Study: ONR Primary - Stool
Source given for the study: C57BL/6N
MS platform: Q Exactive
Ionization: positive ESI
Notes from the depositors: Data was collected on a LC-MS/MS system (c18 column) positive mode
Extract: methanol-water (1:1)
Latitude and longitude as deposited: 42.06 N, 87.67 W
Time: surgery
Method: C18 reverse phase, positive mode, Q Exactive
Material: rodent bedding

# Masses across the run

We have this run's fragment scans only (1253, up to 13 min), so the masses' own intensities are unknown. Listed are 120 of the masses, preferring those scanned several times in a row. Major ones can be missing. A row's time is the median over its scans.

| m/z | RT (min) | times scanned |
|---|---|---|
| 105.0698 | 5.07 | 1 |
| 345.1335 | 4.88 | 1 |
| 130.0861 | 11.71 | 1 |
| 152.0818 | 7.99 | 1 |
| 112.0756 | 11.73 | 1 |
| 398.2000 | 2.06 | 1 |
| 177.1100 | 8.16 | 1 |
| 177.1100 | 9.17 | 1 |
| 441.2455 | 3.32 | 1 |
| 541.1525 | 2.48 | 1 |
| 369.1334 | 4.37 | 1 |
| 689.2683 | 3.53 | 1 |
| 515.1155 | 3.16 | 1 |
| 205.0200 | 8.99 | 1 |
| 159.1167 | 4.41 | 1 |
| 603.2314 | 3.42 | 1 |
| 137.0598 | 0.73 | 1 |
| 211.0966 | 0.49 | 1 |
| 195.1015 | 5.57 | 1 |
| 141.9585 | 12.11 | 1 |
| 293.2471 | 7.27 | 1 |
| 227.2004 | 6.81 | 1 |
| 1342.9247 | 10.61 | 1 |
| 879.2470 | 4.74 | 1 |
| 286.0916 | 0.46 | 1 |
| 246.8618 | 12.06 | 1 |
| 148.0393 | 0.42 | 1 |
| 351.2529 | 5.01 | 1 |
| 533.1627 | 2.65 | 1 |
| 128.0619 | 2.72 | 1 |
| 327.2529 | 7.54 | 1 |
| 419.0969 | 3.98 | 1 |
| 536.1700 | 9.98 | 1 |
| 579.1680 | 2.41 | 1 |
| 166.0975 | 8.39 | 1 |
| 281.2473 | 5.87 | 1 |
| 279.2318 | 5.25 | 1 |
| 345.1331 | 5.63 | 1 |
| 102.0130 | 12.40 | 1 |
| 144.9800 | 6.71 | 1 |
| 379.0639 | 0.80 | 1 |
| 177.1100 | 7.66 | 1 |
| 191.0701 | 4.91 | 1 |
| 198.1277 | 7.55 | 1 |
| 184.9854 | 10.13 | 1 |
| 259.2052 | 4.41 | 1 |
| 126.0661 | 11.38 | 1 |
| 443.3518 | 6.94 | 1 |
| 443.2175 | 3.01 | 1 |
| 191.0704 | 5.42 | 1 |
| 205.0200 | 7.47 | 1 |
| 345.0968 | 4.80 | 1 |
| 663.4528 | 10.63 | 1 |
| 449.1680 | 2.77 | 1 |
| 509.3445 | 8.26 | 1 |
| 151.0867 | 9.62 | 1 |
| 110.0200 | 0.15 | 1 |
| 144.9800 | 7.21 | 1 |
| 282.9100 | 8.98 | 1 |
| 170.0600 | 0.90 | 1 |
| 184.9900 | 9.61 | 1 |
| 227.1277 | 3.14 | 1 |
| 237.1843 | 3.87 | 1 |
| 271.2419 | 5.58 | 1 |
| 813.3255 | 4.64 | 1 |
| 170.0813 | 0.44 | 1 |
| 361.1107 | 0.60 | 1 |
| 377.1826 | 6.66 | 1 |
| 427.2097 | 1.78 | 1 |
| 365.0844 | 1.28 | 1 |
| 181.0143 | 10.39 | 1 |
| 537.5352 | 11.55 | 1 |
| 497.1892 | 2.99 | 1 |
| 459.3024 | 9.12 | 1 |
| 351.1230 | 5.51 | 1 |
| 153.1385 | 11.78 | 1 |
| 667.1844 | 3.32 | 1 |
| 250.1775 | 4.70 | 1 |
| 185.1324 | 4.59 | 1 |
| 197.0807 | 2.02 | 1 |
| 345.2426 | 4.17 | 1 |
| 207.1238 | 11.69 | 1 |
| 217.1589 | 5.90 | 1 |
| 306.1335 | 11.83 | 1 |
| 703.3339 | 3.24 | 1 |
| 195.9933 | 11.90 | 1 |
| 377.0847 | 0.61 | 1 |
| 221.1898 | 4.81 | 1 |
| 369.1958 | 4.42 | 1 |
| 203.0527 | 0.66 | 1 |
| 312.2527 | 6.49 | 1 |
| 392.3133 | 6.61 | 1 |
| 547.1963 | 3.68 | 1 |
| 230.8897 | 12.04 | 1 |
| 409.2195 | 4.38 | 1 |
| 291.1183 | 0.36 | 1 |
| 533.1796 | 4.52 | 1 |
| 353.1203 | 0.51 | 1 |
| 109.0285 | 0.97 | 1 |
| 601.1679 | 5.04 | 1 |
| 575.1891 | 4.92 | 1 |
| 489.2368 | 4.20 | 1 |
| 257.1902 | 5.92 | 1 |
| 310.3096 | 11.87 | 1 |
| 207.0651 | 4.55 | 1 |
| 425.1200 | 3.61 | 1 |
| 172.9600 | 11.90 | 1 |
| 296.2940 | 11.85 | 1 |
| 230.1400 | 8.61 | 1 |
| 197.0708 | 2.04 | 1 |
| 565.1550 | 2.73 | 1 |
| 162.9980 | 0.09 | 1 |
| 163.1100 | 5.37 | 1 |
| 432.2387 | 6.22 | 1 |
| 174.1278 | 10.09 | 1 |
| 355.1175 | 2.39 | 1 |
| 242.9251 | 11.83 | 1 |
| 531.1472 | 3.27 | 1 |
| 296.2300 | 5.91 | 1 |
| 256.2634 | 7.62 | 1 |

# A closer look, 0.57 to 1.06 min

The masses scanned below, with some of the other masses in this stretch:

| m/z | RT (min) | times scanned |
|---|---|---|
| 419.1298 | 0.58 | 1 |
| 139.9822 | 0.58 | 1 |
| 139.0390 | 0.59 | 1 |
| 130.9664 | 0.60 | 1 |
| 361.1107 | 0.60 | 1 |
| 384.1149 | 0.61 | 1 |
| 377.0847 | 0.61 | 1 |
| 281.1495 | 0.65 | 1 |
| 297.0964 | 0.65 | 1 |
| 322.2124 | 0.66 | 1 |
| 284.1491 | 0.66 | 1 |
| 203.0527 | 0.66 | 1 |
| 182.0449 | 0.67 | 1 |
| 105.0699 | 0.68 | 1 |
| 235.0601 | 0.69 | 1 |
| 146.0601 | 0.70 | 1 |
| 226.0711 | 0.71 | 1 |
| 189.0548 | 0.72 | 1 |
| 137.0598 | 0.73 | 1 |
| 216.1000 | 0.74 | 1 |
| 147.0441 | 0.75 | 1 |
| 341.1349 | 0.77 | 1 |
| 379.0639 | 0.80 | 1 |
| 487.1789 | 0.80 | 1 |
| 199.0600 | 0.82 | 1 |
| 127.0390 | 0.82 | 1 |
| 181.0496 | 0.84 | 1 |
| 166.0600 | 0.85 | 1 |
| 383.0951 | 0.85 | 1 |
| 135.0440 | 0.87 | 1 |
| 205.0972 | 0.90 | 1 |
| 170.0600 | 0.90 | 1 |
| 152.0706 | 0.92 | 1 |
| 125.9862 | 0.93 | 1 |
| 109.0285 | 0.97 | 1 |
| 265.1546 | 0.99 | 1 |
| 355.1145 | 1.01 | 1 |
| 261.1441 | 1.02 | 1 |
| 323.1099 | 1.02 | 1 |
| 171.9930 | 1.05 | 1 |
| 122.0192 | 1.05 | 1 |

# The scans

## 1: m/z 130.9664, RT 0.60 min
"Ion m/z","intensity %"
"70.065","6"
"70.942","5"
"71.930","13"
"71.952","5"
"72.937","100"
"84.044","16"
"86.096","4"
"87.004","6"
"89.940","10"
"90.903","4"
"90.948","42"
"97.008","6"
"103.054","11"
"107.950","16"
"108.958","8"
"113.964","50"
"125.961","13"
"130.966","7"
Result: Likely inorganic or metal-containing ion.

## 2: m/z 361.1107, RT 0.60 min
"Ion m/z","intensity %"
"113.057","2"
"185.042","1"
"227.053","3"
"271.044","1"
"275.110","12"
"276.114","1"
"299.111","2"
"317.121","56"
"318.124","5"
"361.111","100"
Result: C13H22NaO10+; most likely C13H22O10 as [M+Na]+. No structure assigned.
Peak formulas, by exact mass:
  227.053 C8H12NaO6+
  275.110 C10H20NaO7+ (C3H2O3 lost)
  299.111 C12H20NaO7+ (CH2O3 lost)
  317.121 C12H22NaO8+ (CO2 lost)
  361.111 C13H22NaO10+ precursor

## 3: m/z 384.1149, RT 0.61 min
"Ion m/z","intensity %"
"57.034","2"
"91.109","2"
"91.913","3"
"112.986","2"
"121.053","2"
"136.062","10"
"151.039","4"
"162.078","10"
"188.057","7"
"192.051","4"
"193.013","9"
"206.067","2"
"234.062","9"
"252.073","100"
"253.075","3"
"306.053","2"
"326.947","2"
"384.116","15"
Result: Neutral formula C14H17N5O8 ([M+H]+); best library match S-N6-succinyladenosine, SMILES C(=O)(O)C(CC(=O)O)Nc1ncnc2c1ncn2C1OC(CO)C(O)C1O.
Peak formulas, by exact mass:
  57.034 C3H5O+
  136.062 C5H6N5+ protonated adenine
  162.078 C7H8N5+
  188.057 C8H6N5O+
  192.051 C7H6N5O2+
  206.067 C8H8N5O2+
  234.062 C9H8N5O3+
  252.073 C9H10N5O4+
  384.116 C14H18N5O8+ precursor

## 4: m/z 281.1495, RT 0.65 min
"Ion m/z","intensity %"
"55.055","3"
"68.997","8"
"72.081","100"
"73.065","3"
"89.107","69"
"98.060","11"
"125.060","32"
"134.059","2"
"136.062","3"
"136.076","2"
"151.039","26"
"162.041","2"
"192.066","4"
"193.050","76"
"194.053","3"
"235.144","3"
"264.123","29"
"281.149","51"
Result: C14H21N2O4+; most likely C14H20N2O4 as [M+H]+. No structure assigned.
Peak formulas, by exact mass:
  68.997 C3HO2+
  72.081 C4H10N+
  89.107 C4H13N2+
  98.060 C5H8NO+
  125.060 C7H9O2+
  151.039 C8H7O3+
  193.050 C10H9O4+ (C4H12N2 lost)
  264.123 C14H18NO4+ (NH3 lost)
  281.149 C14H21N2O4+ precursor
Possible structures for C14H20N2O4 [M+H]+ (probability):
  0.16 COc1cc(C(=O)CC(=O)NCCCCN)ccc1O (in silico)
  0.84 something else

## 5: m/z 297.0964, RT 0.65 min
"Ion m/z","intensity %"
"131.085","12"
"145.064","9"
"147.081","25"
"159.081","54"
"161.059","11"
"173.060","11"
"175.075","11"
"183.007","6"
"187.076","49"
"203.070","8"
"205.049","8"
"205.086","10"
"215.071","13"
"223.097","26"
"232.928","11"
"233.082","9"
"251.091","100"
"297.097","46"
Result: C14H17O7+; most likely C14H16O7 as [M+H]+. No structure assigned.
Peak formulas, by exact mass:
  131.085 C10H11+
  145.064 C10H9O+
  147.081 C10H11O+
  159.081 C11H11O+
  161.059 C10H9O2+
  173.060 C11H9O2+
  175.075 C11H11O2+
  187.076 C12H11O2+
  203.070 C12H11O3+ (C2H6O4 lost)
  205.049 C11H9O4+ (C3H8O3 lost)
  205.086 C12H13O3+ (C2H4O4 lost)
  215.071 C13H11O3+
  223.097 C12H15O4+ (C2H2O3 lost)
  251.091 C13H15O5+ (CH2O2 lost)
  297.097 C14H17O7+ precursor
Possible structures for C14H16O7 [M+H]+ (probability):
  0.26 CC12COC(=O)C1(O)C1CC3(CC(=O)O1)C(O)CC1OC132
  0.11 CC1C(O)C=C2C3COC(=O)C3(O)C3CC21C(O)C(=O)O3
  0.63 something else

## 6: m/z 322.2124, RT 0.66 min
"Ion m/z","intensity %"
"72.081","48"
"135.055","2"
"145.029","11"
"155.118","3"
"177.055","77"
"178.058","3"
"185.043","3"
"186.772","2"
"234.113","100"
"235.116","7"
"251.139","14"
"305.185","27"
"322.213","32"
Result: C17H28N3O3+; most likely C17H27N3O3 as [M+H]+. No structure assigned.
Peak formulas, by exact mass:
  72.081 C4H10N+
  145.029 C9H5O2+
  177.055 C10H9O3+
  234.113 C13H16NO3+ (C4H12N2 lost)
  251.139 C13H19N2O3+ (C4H9N lost)
  305.185 C17H25N2O3+ (NH3 lost)
  322.213 C17H28N3O3+ precursor
Possible structures for C17H27N3O3 [M+H]+ (probability):
  0.18 COc1cc(C=CC(=O)NCCCNCCCCN)ccc1O (in silico)
  0.16 COc1cc(C=CC(=O)NCCCCNCCCN)ccc1O
  0.66 something else

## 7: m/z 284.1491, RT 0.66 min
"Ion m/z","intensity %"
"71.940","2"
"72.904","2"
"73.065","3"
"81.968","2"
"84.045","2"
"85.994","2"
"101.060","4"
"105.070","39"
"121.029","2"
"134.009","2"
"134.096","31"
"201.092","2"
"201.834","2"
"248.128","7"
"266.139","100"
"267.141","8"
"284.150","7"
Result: C14H22NO5+; most likely C14H21NO5 as [M+H]+. No structure assigned.
Peak formulas, by exact mass:
  101.060 C5H9O2+
  105.070 C8H9+
  134.096 C9H12N+
  248.128 C14H18NO3+ (2 H2O lost)
  266.139 C14H20NO4+ (H2O lost)
  284.150 C14H22NO5+ precursor
Possible structures for C14H21NO5 [M+H]+ (probability):
  0.14 3,4,5,6-tetrahydroxy-2-(2-phenylethylamino)hexanal, O=CC(NCCc1ccccc1)C(O)C(O)C(O)CO
  0.05 OCC1OC(O)(CNCCc2ccccc2)C(O)C1O (in silico)
  0.05 OC1COC(O)(CNCCc2ccccc2)C(O)C1O (in silico)
  0.03 OCC1(O)OC(CNCCc2ccccc2)C(O)C1O
  0.73 something else

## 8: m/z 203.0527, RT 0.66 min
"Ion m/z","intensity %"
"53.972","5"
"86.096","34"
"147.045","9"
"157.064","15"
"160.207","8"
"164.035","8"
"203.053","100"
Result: By mass alone: 157.064 C11H9O+. No confident formula. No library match.

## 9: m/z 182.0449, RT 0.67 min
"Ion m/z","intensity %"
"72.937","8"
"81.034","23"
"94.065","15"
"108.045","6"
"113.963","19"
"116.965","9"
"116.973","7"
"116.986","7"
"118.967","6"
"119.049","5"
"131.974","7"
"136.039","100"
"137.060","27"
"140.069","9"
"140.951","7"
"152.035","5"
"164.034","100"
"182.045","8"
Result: C8H8NO4+; most likely C8H7NO4 as [M+H]+. No structure assigned.
Peak formulas, by exact mass:
  81.034 C5H5O+
  94.065 C6H8N+ (C2O4 lost)
  108.045 C6H6NO+ (C2H2O3 lost)
  136.039 C7H6NO2+ (CH2O2 lost)
  152.035 C7H6NO3+ (CH2O lost)
  164.034 C8H6NO3+ (H2O lost)
  182.045 C8H8NO4+ precursor
Possible structures for C8H7NO4 [M+H]+ (probability):
  0.09 O=C1Nc2ccc(O)cc2OC1O
  0.04 DIBOA, O=C1C(O)Oc2ccccc2N1O
  0.87 something else

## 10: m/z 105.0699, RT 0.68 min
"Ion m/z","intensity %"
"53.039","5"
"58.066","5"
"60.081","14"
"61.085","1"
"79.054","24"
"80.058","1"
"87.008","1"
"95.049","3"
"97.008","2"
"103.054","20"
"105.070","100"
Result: Ion formula C8H9+; adduct and structure open. May be an in-source fragment.

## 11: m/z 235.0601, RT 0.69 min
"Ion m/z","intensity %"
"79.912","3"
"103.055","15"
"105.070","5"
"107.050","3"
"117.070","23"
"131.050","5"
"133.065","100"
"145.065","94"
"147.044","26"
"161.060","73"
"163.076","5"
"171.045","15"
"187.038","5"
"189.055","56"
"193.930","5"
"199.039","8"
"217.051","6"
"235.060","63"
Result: C12H11O5+; most likely C12H10O5 as [M+H]+. No structure assigned.
Peak formulas, by exact mass:
  103.055 C8H7+
  105.070 C8H9+
  117.070 C9H9+
  131.050 C9H7O+
  133.065 C9H9O+
  145.065 C10H9O+ (C2H2O4 lost)
  147.044 C9H7O2+ (C3H4O3 lost)
  161.060 C10H9O2+ (C2H2O3 lost)
  163.076 C10H11O2+ (C2O3 lost)
  171.045 C11H7O2+ (CH2O2 + H2O lost)
  187.038 C11H7O3+ (CH4O2 lost)
  189.055 C11H9O3+ (CH2O2 lost)
  199.039 C12H7O3+ (2 H2O lost)
  235.060 C12H11O5+ precursor

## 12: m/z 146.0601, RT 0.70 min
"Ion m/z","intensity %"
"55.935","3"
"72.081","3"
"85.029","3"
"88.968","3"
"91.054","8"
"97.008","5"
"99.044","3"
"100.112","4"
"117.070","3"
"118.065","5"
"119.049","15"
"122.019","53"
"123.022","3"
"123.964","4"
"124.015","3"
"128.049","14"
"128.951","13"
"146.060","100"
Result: Ion formula C9H8NO+; adduct and structure open.

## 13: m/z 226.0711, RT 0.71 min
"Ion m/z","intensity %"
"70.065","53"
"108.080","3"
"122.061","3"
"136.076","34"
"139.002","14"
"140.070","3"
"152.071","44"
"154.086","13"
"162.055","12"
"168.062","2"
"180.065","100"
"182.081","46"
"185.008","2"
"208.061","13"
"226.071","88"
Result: C10H12NO5+; most likely C10H11NO5 as [M+H]+. No structure assigned.
Peak formulas, by exact mass:
  70.065 C4H8N+
  136.076 C8H10NO+ (C2H2O4 lost)
  152.071 C8H10NO2+ (C2H2O3 lost)
  154.086 C8H12NO2+ (C2O3 lost)
  162.055 C9H8NO2+ (CH2O2 + H2O lost)
  180.065 C9H10NO3+ (CH2O2 lost)
  182.081 C9H12NO3+ (CO2 lost)
  208.061 C10H10NO4+ (H2O lost)
  226.071 C10H12NO5+ precursor

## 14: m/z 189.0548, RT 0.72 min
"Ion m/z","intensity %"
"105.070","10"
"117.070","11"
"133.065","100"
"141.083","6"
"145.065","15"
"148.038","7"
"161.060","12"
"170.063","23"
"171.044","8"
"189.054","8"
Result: Ion formula C11H9O3+; adduct and structure open.
Peak formulas, by exact mass:
  105.070 C8H9+ (C3O3 lost)
  117.070 C9H9+ (C2O3 lost)
  133.065 C9H9O+ (C2O2 lost)
  145.065 C10H9O+ (CO2 lost)
  161.060 C10H9O2+ (CO lost)
  171.044 C11H7O2+ (H2O lost)
  189.054 C11H9O3+ precursor

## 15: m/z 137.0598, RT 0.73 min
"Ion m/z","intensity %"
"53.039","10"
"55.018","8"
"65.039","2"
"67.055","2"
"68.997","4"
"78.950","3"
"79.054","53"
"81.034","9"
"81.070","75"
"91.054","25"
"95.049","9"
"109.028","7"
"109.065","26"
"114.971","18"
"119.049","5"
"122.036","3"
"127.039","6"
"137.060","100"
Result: Ion formula C8H9O2+; adduct and structure open.
Peak formulas, by exact mass:
  53.039 C4H5+ (C4H4O2 lost)
  55.018 C3H3O+ (C5H6O lost)
  68.997 C3HO2+ (C5H8 lost)
  79.054 C6H7+ (C2H2O2 lost)
  81.034 C5H5O+ (C3H4O lost)
  81.070 C6H9+ (C2O2 lost)
  91.054 C7H7+ (CH2O2 lost)
  95.049 C6H7O+ (C2H2O lost)
  109.028 C6H5O2+ (C2H4 lost)
  109.065 C7H9O+ (CO lost)
  119.049 C8H7O+ (H2O lost)
  137.060 C8H9O2+ precursor

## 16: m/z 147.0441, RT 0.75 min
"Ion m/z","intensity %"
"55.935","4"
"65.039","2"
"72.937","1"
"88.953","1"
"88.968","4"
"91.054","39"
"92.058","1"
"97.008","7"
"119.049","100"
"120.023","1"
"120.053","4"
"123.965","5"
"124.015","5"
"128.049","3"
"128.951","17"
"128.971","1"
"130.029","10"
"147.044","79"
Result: Ion formula C9H7O2+; adduct and structure open.
Peak formulas, by exact mass:
  91.054 C7H7+ (C2O2 lost)
  119.049 C8H7O+ (CO lost)
  147.044 C9H7O2+ precursor

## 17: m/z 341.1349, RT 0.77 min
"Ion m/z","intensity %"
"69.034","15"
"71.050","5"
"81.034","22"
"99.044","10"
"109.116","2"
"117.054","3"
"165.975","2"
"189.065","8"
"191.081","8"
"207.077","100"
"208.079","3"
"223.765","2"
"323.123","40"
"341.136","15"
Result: C15H21N2O7+; most likely C15H20N2O7 as [M+H]+. No structure assigned.
Peak formulas, by exact mass:
  69.034 C4H5O+
  71.050 C4H7O+
  81.034 C5H5O+
  99.044 C5H7O2+
  189.065 C10H9N2O2+
  191.081 C10H11N2O2+
  207.077 C10H11N2O3+
  323.123 C15H19N2O6+ (H2O lost)
  341.136 C15H21N2O7+ precursor

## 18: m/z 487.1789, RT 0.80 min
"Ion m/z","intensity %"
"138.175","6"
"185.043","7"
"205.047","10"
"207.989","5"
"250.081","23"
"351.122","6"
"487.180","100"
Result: Ion formula probably C20H32NaO12+.
Peak formulas, by exact mass:
  185.043 C6H10NaO5+
  205.047 C9H10NaO4+
  250.081 C11H15NaO5+•
  487.180 C20H32NaO12+ precursor
Possible structures for C20H32O12 [M+Na]+ (probability):
  0.15 COc1cc(CC(O)CO)cc(OC)c1OC(CO)COC1OC(CO)C(O)C(O)C1O (in silico)
  0.85 something else

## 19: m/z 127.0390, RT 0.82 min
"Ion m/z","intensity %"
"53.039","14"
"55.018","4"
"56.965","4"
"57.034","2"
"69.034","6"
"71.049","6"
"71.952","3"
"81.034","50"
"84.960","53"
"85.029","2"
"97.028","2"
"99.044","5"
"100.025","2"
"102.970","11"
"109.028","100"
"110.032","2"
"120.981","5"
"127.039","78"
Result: Ion formula C6H7O3+; adduct and structure open.
Peak formulas, by exact mass:
  53.039 C4H5+ (C2H2O3 lost)
  69.034 C4H5O+ (C2H2O2 lost)
  71.049 C4H7O+ (C2O2 lost)
  81.034 C5H5O+ (CH2O2 lost)
  99.044 C5H7O2+ (CO lost)
  109.028 C6H5O2+ (H2O lost)
  127.039 C6H7O3+ precursor

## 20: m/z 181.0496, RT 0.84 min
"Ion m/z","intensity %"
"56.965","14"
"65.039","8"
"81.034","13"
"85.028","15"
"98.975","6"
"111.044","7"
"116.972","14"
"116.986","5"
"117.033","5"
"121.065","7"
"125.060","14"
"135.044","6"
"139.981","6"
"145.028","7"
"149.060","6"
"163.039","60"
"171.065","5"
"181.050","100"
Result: Ion formula C9H9O4+; adduct and structure open.
Peak formulas, by exact mass:
  65.039 C5H5+
  81.034 C5H5O+
  85.028 C4H5O2+ (C5H4O2 lost)
  111.044 C6H7O2+ (C3H2O2 lost)
  117.033 C8H5O+ (CH2O2 + H2O lost)
  125.060 C7H9O2+ (C2O2 lost)
  135.044 C8H7O2+ (CH2O2 lost)
  145.028 C9H5O2+ (2 H2O lost)
  163.039 C9H7O3+ (H2O lost)
  181.050 C9H9O4+ precursor

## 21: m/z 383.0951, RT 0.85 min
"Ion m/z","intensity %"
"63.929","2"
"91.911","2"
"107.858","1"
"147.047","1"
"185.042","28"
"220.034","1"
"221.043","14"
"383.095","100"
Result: C15H20NaO10+; most likely C15H20O10 as [M+Na]+. No structure assigned.
Peak formulas, by exact mass:
  185.042 C6H10NaO5+
  383.095 C15H20NaO10+ precursor
Possible structures for C15H20O10 [M+Na]+ (probability):
  0.14 Glucosyringic acid, COc1cc(C(=O)O)cc(OC)c1OC1OC(CO)C(O)C(O)C1O
  0.08 Benzoic acid + 1O, 2MeO, O-Hex, COc1cc(C(=O)OC2OC(CO)C(O)C(O)C2O)cc(OC)c1O
  0.03 COc1cc(C(=O)OC2OC(CO)C(O)C(O)C2O)cc(O)c1OC
  0.75 something else

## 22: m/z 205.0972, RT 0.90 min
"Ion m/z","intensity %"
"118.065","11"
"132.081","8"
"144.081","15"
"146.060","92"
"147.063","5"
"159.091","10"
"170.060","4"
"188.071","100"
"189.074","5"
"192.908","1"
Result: Putatively Tryptophan (C11H12N2O2, [M+H]+): NC(Cc1c[nH]c2ccccc12)C(=O)O The spectrum does not separate it from O=C(O)CNCc1c[nH]c2ccccc12.
Peak formulas, by exact mass:
  118.065 C8H8N+ (C3H5NO2 lost)
  132.081 C9H10N+ (C2H3NO2 lost)
  144.081 C10H10N+ (CH3NO2 lost)
  146.060 C9H8NO+ (C2H5NO lost)
  159.091 C10H11N2+ (CH2O2 lost)
  170.060 C11H8NO+ (H2O + NH3 lost)
  188.071 C11H10NO2+ (NH3 lost)

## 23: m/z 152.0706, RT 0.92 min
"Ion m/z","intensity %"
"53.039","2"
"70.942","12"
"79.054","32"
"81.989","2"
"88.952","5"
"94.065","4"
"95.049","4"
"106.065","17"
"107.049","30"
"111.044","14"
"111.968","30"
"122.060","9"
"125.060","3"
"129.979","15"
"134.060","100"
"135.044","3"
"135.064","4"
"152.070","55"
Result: Ion formula C8H10NO2+; adduct and structure open.
Peak formulas, by exact mass:
  79.054 C6H7+ (C2H3NO2 lost)
  106.065 C7H8N+ (CH2O2 lost)
  107.049 C7H7O+ (CH3NO lost)
  111.044 C6H7O2+ (C2H3N lost)
  122.060 C7H8NO+ (CH2O lost)
  134.060 C8H8NO+ (H2O lost)
  152.070 C8H10NO2+ precursor

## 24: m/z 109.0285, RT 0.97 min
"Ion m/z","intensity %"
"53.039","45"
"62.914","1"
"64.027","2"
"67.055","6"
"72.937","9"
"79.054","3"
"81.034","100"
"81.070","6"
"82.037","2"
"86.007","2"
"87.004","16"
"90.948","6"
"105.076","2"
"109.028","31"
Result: Ion formula C6H5O2+; adduct and structure open.
Peak formulas, by exact mass:
  53.039 C4H5+ (C2O2 lost)
  81.034 C5H5O+ (CO lost)
  109.028 C6H5O2+ precursor
Possible structures (probability):
  0.09 5-Hydroxymethyl-2-furancarboxaldehyde, O=Cc1ccc(CO)o1 as [M+H-H2O]+
  0.04 pyrylium-3-carbaldehyde, O=Cc1ccc[o+]c1 as [M]+
  0.04 1,4-benzoquinone, O=C1C=CC(=O)C=C1 as [M+H]+
  0.04 4-oxohexa-2,5-dienoic acid, C=CC(=O)C=CC(=O)O as [M+H-H2O]+
  0.79 something else

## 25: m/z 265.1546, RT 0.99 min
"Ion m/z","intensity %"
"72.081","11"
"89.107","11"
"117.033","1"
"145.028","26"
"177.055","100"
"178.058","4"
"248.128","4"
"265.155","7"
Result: Level 2: Feruloylputrescine | C14H20N2O3 | [M+H]+ | COc1cc(C=CC(=O)NCCCCN)ccc1O.
Peak formulas, by exact mass:
  72.081 C4H10N+
  89.107 C4H13N2+
  117.033 C8H5O+
  145.028 C9H5O2+
  177.055 C10H9O3+ feruloyl acylium
  248.128 C14H18NO3+ (NH3 lost)
  265.155 C14H21N2O3+ precursor

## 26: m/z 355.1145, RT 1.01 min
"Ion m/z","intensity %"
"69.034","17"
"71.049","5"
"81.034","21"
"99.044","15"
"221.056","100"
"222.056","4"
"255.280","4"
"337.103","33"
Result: C15H19N2O8+; most likely C15H18N2O8 as [M+H]+. No structure assigned.
Peak formulas, by exact mass:
  69.034 C4H5O+
  71.049 C4H7O+
  81.034 C5H5O+
  99.044 C5H7O2+
  221.056 C10H9N2O4+
  222.056 C14H8NO2+
  337.103 C15H17N2O7+ (H2O lost)

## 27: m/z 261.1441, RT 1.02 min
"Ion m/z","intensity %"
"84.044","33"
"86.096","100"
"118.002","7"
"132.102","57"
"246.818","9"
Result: C11H21N2O5+; most likely C11H20N2O5 as [M+H]+. No structure assigned.
Peak formulas, by exact mass:
  84.044 C4H6NO+
  86.096 C5H12N+
  132.102 C6H14NO2+
Possible structures for C11H20N2O5 [M+H]+ (probability):
  0.19 gamma-Glutamylleucine, CC(C)CC(NC(=O)CCC(N)C(=O)O)C(=O)O
  0.11 gamma-Glu-Ile, CCC(C)C(NC(=O)CCC(N)C(=O)O)C(=O)O
  0.09 Glu-Leu, CC(C)CC(NC(=O)C(N)CCC(=O)O)C(=O)O
  0.61 something else

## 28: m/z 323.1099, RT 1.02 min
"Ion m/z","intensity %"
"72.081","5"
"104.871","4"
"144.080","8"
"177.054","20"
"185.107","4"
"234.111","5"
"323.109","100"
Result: By mass alone: 144.080 C10H10N+, 72.081 C4H10N+. No confident formula. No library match.

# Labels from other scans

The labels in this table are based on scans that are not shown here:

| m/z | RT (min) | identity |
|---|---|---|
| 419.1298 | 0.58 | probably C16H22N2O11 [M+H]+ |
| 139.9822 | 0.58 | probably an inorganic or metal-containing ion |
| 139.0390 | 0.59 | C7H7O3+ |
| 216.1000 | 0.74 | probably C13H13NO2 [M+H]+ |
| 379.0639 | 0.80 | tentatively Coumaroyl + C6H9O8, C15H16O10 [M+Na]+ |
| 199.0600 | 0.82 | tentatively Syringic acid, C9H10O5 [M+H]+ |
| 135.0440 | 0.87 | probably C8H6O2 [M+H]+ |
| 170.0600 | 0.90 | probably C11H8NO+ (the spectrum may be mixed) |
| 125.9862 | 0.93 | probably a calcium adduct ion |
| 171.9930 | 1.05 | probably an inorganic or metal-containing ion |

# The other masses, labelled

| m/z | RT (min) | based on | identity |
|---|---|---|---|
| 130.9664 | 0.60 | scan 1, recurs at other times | probably an inorganic or metal-containing ion (perhaps background, or a peak's tail) |
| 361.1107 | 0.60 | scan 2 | probably C13H22O10 [M+Na]+ |
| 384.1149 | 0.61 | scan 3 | putatively S-N6-succinyladenosine, C14H17N5O8 [M+H]+ |
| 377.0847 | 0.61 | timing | probably [M+K]+ of the molecule that gives 361.1107 (C13H22O10) |
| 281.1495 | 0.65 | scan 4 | probably C14H20N2O4 [M+H]+ |
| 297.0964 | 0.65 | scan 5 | probably C14H16O7 [M+H]+ |
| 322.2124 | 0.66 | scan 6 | probably C17H27N3O3 [M+H]+ |
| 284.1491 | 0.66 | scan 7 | probably C14H21NO5 [M+H]+ |
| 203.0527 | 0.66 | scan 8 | not assigned |
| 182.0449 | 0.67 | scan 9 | probably C8H7NO4 [M+H]+ |
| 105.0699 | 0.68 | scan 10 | probably C8H9+ |
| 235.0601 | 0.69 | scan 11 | probably C12H10O5 [M+H]+ |
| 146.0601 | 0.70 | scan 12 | probably C9H8NO+ |
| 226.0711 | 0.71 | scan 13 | probably C10H11NO5 [M+H]+ |
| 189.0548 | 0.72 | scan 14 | C11H9O3+ |
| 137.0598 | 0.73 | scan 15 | C8H9O2+ |
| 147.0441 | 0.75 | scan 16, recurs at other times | C9H7O2+ (perhaps background, or a peak's tail) |
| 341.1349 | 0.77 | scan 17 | probably C15H20N2O7 [M+H]+ |
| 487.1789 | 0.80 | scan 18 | tentatively C20H32NaO12+ |
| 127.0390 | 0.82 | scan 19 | C6H7O3+ |
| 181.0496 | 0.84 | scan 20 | C9H9O4+ |
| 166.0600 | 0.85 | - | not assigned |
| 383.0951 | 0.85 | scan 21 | probably C15H20O10 [M+Na]+ |
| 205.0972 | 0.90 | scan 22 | putatively Tryptophan or an isomer, C11H12N2O2 [M+H]+ |
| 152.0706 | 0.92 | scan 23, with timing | probably [M+NH4]+ of the molecule that gives 135.0440 (C8H6O2) |
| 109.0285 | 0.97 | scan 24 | C6H5O2+ |
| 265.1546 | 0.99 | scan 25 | putatively Feruloylputrescine, C14H20N2O3 [M+H]+ |
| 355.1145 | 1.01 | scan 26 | probably C15H18N2O8 [M+H]+ |
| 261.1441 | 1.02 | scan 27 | probably C11H20N2O5 [M+H]+ |
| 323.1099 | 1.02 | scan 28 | not assigned |
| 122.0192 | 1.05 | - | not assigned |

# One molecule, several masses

- At 0.60 min, 2 masses probably come from one molecule, C13H22O10: 361.1107 [M+Na]+ and 377.0847 [M+K]+.
- At 0.87 min, 2 masses probably come from one molecule, C8H6O2: 135.0440 [M+H]+ and 152.0706 [M+NH4]+.